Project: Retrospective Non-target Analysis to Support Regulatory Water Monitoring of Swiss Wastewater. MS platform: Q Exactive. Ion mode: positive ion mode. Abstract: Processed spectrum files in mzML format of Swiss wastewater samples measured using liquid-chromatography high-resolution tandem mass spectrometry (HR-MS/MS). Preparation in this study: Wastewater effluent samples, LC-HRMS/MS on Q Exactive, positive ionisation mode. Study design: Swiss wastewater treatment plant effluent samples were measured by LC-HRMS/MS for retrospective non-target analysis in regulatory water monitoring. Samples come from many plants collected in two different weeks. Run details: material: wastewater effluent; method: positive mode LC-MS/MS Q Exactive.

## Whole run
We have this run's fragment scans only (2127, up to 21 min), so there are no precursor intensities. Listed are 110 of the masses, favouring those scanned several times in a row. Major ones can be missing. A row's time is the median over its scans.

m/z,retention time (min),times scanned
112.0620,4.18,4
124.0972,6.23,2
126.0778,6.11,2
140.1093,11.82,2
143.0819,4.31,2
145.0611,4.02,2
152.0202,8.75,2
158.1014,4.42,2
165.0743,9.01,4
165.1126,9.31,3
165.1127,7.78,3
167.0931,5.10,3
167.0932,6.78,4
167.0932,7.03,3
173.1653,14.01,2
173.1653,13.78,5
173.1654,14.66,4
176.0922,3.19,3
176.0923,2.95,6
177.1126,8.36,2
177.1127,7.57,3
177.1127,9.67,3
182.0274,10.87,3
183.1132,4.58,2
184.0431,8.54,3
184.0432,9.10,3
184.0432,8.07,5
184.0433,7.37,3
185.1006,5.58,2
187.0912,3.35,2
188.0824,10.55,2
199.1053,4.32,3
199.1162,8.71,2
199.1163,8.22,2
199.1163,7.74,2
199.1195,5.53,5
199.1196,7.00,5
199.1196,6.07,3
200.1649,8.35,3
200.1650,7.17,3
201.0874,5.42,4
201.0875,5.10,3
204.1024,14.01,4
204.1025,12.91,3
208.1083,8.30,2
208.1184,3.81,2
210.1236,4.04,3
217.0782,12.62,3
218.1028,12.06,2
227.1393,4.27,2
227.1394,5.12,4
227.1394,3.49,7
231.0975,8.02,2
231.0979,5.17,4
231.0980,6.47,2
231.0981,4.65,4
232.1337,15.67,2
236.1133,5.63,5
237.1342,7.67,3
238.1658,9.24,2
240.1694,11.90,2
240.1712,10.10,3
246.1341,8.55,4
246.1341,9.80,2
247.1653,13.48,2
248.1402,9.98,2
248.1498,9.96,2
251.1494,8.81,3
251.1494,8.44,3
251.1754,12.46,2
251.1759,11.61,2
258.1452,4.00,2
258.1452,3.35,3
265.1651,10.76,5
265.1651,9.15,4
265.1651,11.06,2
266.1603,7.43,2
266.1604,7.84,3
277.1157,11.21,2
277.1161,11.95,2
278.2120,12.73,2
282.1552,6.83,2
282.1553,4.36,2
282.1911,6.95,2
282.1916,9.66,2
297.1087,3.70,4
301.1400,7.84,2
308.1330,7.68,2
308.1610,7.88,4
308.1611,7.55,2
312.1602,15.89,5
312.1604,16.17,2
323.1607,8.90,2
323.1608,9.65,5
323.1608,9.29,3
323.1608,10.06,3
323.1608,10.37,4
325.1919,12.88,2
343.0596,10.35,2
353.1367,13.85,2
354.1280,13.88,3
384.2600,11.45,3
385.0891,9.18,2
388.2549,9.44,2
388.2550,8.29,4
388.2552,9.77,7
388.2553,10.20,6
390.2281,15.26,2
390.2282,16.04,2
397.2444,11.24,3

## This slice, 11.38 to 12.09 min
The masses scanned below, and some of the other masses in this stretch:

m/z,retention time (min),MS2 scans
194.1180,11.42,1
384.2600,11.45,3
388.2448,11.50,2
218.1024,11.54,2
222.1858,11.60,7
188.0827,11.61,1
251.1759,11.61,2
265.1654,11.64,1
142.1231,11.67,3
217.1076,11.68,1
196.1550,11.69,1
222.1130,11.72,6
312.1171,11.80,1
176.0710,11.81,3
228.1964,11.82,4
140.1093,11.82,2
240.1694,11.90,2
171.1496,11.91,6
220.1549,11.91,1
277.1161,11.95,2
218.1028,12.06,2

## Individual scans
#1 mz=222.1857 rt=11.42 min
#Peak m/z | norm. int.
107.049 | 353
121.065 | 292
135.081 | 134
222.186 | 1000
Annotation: The ion is C14H24NO+. Likely class: Benzene and substituted derivatives.
Assigned peaks:
m/z 222.186 C14H24NO+ (precursor)
m/z 135.081 C9H11O+
m/z 121.065 C8H9O+
m/z 107.049 C7H7O+

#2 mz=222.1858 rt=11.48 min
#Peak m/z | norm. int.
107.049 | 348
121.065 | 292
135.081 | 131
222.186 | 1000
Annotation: The ion is C14H24NO+. Likely class: Benzene and substituted derivatives.
Assigned peaks:
m/z 222.186 C14H24NO+ (precursor)
m/z 135.081 C9H11O+
m/z 121.065 C8H9O+
m/z 107.049 C7H7O+

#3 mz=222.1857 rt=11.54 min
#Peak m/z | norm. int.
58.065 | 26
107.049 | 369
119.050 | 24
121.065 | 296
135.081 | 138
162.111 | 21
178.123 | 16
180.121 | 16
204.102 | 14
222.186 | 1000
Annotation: The ion is C14H24NO+. Likely class: Benzene and substituted derivatives.
Assigned peaks:
m/z 222.186 C14H24NO+ (precursor)
m/z 178.123 C11H16NO+
m/z 135.081 C9H11O+
m/z 121.065 C8H9O+
m/z 119.050 C8H7O+
m/z 107.049 C7H7O+
m/z 58.065 C3H8N+

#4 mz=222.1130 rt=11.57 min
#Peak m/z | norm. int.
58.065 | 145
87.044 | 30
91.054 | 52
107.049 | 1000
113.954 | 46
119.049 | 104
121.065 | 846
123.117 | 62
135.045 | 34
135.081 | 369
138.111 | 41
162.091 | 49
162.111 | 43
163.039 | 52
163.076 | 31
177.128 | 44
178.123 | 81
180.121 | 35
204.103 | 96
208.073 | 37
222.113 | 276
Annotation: Ion C12H16NO3+, likely [M+H]+ of C12H15NO3; structure open.
Assigned peaks:
m/z 222.113 C12H16NO3+ (precursor)
m/z 204.103 C12H14NO2+
m/z 178.123 C11H16NO+
m/z 163.039 C9H7O3+
m/z 162.091 C10H12NO+
m/z 135.081 C9H11O+
m/z 123.117 C9H15+
m/z 121.065 C8H9O+
m/z 119.049 C8H7O+
m/z 107.049 C7H7O+
m/z 91.054 C7H7+
m/z 58.065 C3H8N+

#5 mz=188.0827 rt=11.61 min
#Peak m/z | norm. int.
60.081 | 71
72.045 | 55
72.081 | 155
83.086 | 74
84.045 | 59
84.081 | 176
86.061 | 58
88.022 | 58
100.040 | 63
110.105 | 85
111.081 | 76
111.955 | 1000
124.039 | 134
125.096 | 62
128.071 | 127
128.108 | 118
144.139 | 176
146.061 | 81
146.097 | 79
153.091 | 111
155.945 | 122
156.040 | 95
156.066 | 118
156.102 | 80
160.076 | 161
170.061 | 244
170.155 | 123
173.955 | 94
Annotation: Fragments with one fitting formula: 128.108 C7H14NO+, 125.096 C8H13O+, 111.081 C7H11O+, 86.061 C4H8NO+, 84.081 C5H10N+, 84.045 C4H6NO+, 83.086 C6H11+, 72.081 C4H10N+, 72.045 C3H6NO+, 60.081 C3H10N+. Commonly read as 84.081 (lysine or pipecolate immonium), though other structures fit.

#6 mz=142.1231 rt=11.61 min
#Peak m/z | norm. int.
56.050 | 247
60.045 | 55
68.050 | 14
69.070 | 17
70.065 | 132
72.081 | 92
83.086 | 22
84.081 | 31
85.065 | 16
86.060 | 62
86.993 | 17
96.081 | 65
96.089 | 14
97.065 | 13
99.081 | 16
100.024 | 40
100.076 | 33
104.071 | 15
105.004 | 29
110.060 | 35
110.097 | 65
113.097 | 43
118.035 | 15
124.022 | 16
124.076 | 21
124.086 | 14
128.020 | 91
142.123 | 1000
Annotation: The ion is C8H16NO+.
Assigned peaks:
m/z 142.123 C8H16NO+ (precursor)
m/z 113.097 C7H13O+
m/z 110.097 C7H12N+
m/z 100.076 C5H10NO+
m/z 99.081 C6H11O+
m/z 97.065 C6H9O+
m/z 96.081 C6H10N+
m/z 86.060 C4H8NO+
m/z 85.065 C5H9O+
m/z 84.081 C5H10N+
m/z 83.086 C6H11+
m/z 72.081 C4H10N+
m/z 70.065 C4H8N+
m/z 69.070 C5H9+
m/z 68.050 C4H6N+
m/z 60.045 C2H6NO+
m/z 56.050 C3H6N+

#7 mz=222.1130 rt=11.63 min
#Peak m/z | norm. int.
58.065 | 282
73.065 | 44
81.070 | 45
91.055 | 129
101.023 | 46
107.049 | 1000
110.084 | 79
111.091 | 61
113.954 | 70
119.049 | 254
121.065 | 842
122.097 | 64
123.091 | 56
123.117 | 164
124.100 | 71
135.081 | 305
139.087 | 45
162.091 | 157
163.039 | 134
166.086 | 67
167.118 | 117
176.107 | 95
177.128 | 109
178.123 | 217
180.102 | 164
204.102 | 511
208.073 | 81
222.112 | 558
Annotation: Ion C12H16NO3+, likely [M+H]+ of C12H15NO3; structure open.
Assigned peaks:
m/z 222.112 C12H16NO3+ (precursor)
m/z 204.102 C12H14NO2+
m/z 180.102 C10H14NO2+
m/z 178.123 C11H16NO+
m/z 176.107 C11H14NO+
m/z 166.086 C9H12NO2+
m/z 163.039 C9H7O3+
m/z 162.091 C10H12NO+
m/z 135.081 C9H11O+
m/z 123.117 C9H15+
m/z 122.097 C8H12N+
m/z 121.065 C8H9O+
m/z 119.049 C8H7O+
m/z 107.049 C7H7O+
m/z 101.023 C4H5O3+
m/z 91.055 C7H7+
m/z 81.070 C6H9+
m/z 73.065 C4H9O+
m/z 58.065 C3H8N+

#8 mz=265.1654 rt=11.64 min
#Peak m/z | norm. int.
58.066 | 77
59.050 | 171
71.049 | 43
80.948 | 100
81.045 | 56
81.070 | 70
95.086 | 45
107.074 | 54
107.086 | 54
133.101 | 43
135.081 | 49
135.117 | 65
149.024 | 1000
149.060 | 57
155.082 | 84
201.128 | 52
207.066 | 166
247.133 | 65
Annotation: Best ion formula, uncertain: C12H25O6+. The call may need more than this one scan. Much of the strong signal is not assigned to this ion.

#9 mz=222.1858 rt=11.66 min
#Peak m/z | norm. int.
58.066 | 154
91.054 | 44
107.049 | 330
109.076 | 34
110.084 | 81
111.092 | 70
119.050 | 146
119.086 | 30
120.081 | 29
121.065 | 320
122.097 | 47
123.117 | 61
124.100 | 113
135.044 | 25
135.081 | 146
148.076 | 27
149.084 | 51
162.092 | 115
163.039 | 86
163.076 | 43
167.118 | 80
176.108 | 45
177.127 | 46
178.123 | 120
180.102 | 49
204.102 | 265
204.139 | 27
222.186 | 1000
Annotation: Ion C14H24NO+, likely [M+H]+ of C14H23NO; structure open.
Assigned peaks:
m/z 222.186 C14H24NO+ (precursor)
m/z 178.123 C11H16NO+
m/z 135.081 C9H11O+
m/z 123.117 C9H15+
m/z 122.097 C8H12N+
m/z 121.065 C8H9O+
m/z 120.081 C8H10N+
m/z 119.086 C9H11+
m/z 119.050 C8H7O+
m/z 107.049 C7H7O+
m/z 91.054 C7H7+
m/z 58.066 C3H8N+

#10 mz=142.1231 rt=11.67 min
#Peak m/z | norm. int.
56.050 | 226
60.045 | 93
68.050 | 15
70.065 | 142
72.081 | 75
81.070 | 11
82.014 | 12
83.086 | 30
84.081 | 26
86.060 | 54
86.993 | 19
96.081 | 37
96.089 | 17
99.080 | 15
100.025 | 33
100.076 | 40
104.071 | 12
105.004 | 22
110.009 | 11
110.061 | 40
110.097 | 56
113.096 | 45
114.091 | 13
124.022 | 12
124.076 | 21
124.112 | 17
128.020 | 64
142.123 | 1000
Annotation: The ion is C8H16NO+.
Assigned peaks:
m/z 142.123 C8H16NO+ (precursor)
m/z 124.112 C8H14N+
m/z 114.091 C6H12NO+
m/z 113.096 C7H13O+
m/z 110.097 C7H12N+
m/z 100.076 C5H10NO+
m/z 99.080 C6H11O+
m/z 96.081 C6H10N+
m/z 86.060 C4H8NO+
m/z 84.081 C5H10N+
m/z 83.086 C6H11+
m/z 81.070 C6H9+
m/z 72.081 C4H10N+
m/z 70.065 C4H8N+
m/z 68.050 C4H6N+
m/z 60.045 C2H6NO+
m/z 56.050 C3H6N+

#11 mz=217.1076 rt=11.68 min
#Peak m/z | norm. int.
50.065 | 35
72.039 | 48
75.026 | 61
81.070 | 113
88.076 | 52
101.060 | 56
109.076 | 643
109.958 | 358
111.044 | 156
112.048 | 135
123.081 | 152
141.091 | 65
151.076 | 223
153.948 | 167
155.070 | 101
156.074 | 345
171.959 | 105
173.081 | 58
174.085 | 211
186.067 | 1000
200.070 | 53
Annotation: Best ion formula, uncertain: C10H17O5+. The call may need more than this one scan. Much of the strong signal is not assigned to this ion.

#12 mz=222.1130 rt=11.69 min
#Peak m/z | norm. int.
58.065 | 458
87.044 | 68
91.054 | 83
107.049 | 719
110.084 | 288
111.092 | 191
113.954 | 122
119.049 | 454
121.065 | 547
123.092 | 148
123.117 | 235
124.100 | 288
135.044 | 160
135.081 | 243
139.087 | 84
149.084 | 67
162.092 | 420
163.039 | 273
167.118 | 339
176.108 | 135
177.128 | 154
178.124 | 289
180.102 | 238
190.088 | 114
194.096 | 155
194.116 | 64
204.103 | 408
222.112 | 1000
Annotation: The ion is C12H16NO3+.
Assigned peaks:
m/z 222.112 C12H16NO3+ (precursor)
m/z 204.103 C12H14NO2+
m/z 190.088 C11H12NO2+
m/z 180.102 C10H14NO2+
m/z 178.124 C11H16NO+
m/z 176.108 C11H14NO+
m/z 163.039 C9H7O3+
m/z 162.092 C10H12NO+
m/z 135.081 C9H11O+
m/z 135.044 C8H7O2+
m/z 123.117 C9H15+
m/z 121.065 C8H9O+
m/z 119.049 C8H7O+
m/z 107.049 C7H7O+
m/z 91.054 C7H7+
m/z 87.044 C4H7O2+
m/z 58.065 C3H8N+

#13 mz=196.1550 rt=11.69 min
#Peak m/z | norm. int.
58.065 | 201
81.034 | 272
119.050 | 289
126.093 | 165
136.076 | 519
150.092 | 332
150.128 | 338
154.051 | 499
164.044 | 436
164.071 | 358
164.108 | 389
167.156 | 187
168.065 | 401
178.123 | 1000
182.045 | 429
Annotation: No annotation.

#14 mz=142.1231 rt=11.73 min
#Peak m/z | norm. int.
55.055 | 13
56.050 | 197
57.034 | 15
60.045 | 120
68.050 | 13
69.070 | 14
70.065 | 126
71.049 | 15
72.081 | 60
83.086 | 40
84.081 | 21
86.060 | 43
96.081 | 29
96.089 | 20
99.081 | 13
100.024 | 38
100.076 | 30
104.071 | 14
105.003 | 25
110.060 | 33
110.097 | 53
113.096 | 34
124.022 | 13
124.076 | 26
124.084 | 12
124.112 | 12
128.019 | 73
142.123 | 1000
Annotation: The ion is C8H16NO+.
Assigned peaks:
m/z 142.123 C8H16NO+ (precursor)
m/z 124.112 C8H14N+
m/z 113.096 C7H13O+
m/z 110.097 C7H12N+
m/z 100.076 C5H10NO+
m/z 99.081 C6H11O+
m/z 96.081 C6H10N+
m/z 86.060 C4H8NO+
m/z 84.081 C5H10N+
m/z 83.086 C6H11+
m/z 72.081 C4H10N+
m/z 71.049 C4H7O+
m/z 70.065 C4H8N+
m/z 69.070 C5H9+
m/z 68.050 C4H6N+
m/z 60.045 C2H6NO+
m/z 57.034 C3H5O+
m/z 56.050 C3H6N+
m/z 55.055 C4H7+

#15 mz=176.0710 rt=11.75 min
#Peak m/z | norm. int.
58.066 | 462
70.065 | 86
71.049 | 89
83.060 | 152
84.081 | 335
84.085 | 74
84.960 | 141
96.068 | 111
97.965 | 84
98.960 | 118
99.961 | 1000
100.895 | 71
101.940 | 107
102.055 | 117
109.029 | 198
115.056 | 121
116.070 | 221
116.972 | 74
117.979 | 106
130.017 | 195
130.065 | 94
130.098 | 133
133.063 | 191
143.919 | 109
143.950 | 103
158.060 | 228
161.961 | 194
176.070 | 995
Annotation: Best ion formula, uncertain: C10H10NO2+. The call may need more than this one scan.

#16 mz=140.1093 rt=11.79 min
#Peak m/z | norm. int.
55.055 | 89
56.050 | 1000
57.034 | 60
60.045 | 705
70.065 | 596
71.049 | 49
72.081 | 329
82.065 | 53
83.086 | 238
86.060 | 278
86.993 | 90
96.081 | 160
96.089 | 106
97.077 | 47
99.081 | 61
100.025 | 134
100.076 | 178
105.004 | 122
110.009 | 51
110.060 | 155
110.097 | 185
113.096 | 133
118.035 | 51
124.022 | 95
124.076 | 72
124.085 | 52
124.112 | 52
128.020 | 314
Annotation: Fragments with one fitting formula: 124.076 C7H10NO+, 60.045 C2H6NO+, 56.050 C3H6N+, 55.055 C4H7+.

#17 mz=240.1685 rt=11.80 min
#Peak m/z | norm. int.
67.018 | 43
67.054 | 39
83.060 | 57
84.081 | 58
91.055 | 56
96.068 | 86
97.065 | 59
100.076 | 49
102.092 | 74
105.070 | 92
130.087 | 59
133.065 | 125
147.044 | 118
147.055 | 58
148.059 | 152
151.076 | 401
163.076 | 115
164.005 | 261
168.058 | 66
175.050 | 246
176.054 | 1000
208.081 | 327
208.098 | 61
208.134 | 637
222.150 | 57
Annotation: Fragments with one fitting formula: 130.087 C6H12NO2+, 102.092 C5H12NO+, 84.081 C5H10N+.

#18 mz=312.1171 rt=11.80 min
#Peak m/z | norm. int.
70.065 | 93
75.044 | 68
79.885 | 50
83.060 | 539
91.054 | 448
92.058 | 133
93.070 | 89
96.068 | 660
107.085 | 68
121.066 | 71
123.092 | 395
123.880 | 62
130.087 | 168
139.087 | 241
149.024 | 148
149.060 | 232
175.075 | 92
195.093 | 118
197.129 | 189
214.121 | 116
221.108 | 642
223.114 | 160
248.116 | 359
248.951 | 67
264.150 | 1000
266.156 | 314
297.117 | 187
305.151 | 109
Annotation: Candidate ion formulas, none certain: C17H18N3OS+, score 0.79. Top candidate: [M+H]+ of C17H17N3OS. If C17H18N3OS+: fragment formulas: 264.150 C17H18N3+, 221.108 C15H13N2+, 195.093 C13H11N2+, 139.087 C7H11N2O+, 123.092 C7H11N2+, 121.066 C8H9O+, 107.085 C8H11+, 93.070 C7H9+, 91.054 C7H7+, 83.060 C4H7N2+, 70.065 C4H8N+.

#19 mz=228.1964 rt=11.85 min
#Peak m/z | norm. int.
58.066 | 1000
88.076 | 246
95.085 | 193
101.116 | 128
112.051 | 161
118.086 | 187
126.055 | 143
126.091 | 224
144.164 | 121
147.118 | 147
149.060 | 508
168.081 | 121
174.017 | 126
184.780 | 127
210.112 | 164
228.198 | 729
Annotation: The ion is C13H26NO2+.
Assigned peaks:
m/z 228.198 C13H26NO2+ (precursor)
m/z 147.118 C11H15+
m/z 126.091 C7H12NO+
m/z 118.086 C5H12NO2+
m/z 95.085 C7H11+
m/z 88.076 C4H10NO+
m/z 58.066 C3H8N+

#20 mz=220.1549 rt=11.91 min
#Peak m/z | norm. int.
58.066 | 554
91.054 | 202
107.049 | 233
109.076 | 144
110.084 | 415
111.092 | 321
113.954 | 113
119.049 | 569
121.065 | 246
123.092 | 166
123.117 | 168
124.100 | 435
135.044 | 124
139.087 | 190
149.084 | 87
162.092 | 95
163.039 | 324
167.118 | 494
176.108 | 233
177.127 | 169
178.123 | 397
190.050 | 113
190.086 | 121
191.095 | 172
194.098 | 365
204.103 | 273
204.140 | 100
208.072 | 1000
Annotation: Fragments with one fitting formula: 123.092 C7H11N2+, 111.092 C6H11N2+, 109.076 C6H9N2+, 58.066 C3H8N+.

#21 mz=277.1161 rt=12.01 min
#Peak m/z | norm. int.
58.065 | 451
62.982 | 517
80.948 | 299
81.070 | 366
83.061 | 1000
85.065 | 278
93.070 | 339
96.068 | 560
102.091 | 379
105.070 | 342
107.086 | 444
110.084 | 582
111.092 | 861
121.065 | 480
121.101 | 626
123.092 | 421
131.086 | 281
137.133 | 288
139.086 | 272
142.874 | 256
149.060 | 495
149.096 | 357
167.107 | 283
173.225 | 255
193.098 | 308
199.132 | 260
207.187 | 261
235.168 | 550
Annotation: Fragments with one fitting formula: 149.096 C10H13O+, 123.092 C7H11N2+, 121.101 C9H13+, 121.065 C8H9O+, 111.092 C6H11N2+, 107.086 C8H11+, 105.070 C8H9+, 102.091 C5H12NO+, 93.070 C7H9+, 85.065 C5H9O+, 83.061 C4H7N2+, 81.070 C6H9+, 58.065 C3H8N+.

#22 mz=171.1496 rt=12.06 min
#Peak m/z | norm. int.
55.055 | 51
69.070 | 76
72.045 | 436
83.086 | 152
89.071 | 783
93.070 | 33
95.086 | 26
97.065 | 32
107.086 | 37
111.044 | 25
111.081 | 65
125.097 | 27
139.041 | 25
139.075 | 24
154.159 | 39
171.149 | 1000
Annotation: Tentatively 3-Cyclohexyl-1,1-dimethylurea, CN(C)C(=O)NC1CCCCC1 (C9H18N2O, [M+H]+).
Assigned peaks:
m/z 171.149 C9H19N2O+ (precursor)
m/z 111.081 C7H11O+
m/z 107.086 C8H11+
m/z 97.065 C6H9O+
m/z 93.070 C7H9+
m/z 89.071 C3H9N2O+
m/z 83.086 C6H11+
m/z 72.045 C3H6NO+
m/z 69.070 C5H9+
m/z 55.055 C4H7+
Structure candidates for C9H18N2O [M+H]+, most likely first:
3-Cyclohexyl-1,1-dimethylurea, CN(C)C(=O)NC1CCCCC1: 0.63
none of these: 0.37

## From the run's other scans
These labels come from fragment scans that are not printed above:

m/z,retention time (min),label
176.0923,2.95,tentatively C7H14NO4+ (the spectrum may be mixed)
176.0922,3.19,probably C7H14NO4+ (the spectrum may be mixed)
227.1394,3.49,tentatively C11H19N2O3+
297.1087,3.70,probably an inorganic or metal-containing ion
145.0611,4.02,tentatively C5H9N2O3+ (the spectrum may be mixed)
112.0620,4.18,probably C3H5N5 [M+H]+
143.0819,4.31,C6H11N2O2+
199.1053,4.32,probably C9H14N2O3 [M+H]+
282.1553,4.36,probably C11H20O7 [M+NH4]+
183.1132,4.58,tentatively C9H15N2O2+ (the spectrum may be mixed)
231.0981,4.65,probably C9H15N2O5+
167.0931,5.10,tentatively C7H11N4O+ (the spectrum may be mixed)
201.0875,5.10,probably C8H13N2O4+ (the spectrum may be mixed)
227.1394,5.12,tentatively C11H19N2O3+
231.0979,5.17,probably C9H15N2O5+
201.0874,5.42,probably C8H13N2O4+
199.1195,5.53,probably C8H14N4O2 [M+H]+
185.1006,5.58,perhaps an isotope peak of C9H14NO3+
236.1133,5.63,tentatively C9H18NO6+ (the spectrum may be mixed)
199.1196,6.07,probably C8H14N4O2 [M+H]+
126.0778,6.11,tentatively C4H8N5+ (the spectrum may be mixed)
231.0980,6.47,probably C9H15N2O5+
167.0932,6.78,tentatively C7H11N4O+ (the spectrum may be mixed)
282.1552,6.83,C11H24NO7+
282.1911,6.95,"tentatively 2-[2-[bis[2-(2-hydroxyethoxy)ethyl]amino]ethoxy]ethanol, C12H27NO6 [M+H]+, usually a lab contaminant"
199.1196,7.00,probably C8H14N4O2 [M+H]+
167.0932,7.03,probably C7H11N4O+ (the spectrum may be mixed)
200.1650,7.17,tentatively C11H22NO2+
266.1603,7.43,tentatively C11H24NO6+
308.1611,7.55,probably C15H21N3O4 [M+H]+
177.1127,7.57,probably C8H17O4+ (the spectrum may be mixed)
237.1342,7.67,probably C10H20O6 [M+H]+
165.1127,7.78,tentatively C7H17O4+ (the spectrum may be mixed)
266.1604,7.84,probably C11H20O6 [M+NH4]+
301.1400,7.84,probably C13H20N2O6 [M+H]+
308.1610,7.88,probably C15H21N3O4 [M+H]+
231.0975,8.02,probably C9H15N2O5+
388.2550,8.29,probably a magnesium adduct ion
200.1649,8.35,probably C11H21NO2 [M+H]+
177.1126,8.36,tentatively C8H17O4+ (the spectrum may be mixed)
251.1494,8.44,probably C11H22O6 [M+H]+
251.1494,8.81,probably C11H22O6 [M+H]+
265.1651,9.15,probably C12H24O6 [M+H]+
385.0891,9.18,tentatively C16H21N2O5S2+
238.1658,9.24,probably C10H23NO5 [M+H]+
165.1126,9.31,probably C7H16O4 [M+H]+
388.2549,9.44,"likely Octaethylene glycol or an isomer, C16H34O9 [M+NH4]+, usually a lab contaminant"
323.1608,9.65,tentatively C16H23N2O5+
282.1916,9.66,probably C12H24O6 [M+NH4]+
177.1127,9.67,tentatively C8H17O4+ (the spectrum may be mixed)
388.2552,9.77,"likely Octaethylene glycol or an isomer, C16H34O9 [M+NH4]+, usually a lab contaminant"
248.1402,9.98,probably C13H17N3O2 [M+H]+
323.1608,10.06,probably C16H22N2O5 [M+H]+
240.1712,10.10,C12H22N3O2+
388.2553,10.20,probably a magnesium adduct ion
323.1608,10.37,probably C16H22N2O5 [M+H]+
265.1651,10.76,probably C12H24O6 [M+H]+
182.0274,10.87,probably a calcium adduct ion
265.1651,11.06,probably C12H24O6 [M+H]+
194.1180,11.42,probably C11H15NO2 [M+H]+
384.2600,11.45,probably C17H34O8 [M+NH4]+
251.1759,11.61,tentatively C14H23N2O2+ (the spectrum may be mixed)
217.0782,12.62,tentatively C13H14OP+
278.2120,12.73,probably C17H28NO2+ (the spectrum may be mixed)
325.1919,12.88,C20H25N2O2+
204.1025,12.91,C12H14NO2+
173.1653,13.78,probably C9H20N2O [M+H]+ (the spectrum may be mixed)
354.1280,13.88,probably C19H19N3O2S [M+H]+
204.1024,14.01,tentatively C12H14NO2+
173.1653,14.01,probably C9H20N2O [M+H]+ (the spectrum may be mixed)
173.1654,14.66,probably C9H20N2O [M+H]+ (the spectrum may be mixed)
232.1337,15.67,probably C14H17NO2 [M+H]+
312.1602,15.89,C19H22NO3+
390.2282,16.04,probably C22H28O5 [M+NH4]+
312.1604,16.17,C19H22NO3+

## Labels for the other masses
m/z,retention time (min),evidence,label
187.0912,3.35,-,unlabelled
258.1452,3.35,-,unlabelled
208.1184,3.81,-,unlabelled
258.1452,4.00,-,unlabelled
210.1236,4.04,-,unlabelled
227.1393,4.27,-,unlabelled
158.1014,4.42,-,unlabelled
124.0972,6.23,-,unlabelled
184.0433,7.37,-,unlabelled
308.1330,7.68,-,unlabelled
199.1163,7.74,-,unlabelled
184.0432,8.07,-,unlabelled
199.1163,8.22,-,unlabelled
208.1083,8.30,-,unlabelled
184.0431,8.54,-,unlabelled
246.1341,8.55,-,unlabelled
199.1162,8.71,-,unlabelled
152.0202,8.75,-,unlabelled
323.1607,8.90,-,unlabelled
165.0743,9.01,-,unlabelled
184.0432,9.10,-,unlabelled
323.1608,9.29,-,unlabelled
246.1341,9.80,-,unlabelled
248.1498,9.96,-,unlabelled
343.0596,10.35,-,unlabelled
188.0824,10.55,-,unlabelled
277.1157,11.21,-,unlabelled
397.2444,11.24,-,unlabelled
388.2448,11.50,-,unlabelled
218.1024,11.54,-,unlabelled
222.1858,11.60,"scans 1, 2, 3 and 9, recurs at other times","probably C14H23NO [M+H]+ (perhaps background, or a peak's tail)"
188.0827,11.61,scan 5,unlabelled
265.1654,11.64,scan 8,tentatively C12H25O6+ (the spectrum may be mixed)
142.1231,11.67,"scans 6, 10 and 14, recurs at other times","C8H16NO+ (perhaps background, or a peak's tail)"
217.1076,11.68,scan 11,tentatively C10H17O5+ (the spectrum may be mixed)
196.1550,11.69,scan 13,unlabelled
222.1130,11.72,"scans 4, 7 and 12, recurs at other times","probably C12H15NO3 [M+H]+ (perhaps background, or a peak's tail)"
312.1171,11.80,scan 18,unlabelled
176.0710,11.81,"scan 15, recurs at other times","tentatively C10H10NO2+ (perhaps background, or a peak's tail)"
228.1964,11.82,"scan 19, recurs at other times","C13H26NO2+ (perhaps background, or a peak's tail)"
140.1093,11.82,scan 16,unlabelled
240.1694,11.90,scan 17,unlabelled
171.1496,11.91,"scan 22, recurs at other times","tentatively 3-Cyclohexyl-1,1-dimethylurea, C9H18N2O [M+H]+ (perhaps background, or a peak's tail)"
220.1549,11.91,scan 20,unlabelled
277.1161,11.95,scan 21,unlabelled
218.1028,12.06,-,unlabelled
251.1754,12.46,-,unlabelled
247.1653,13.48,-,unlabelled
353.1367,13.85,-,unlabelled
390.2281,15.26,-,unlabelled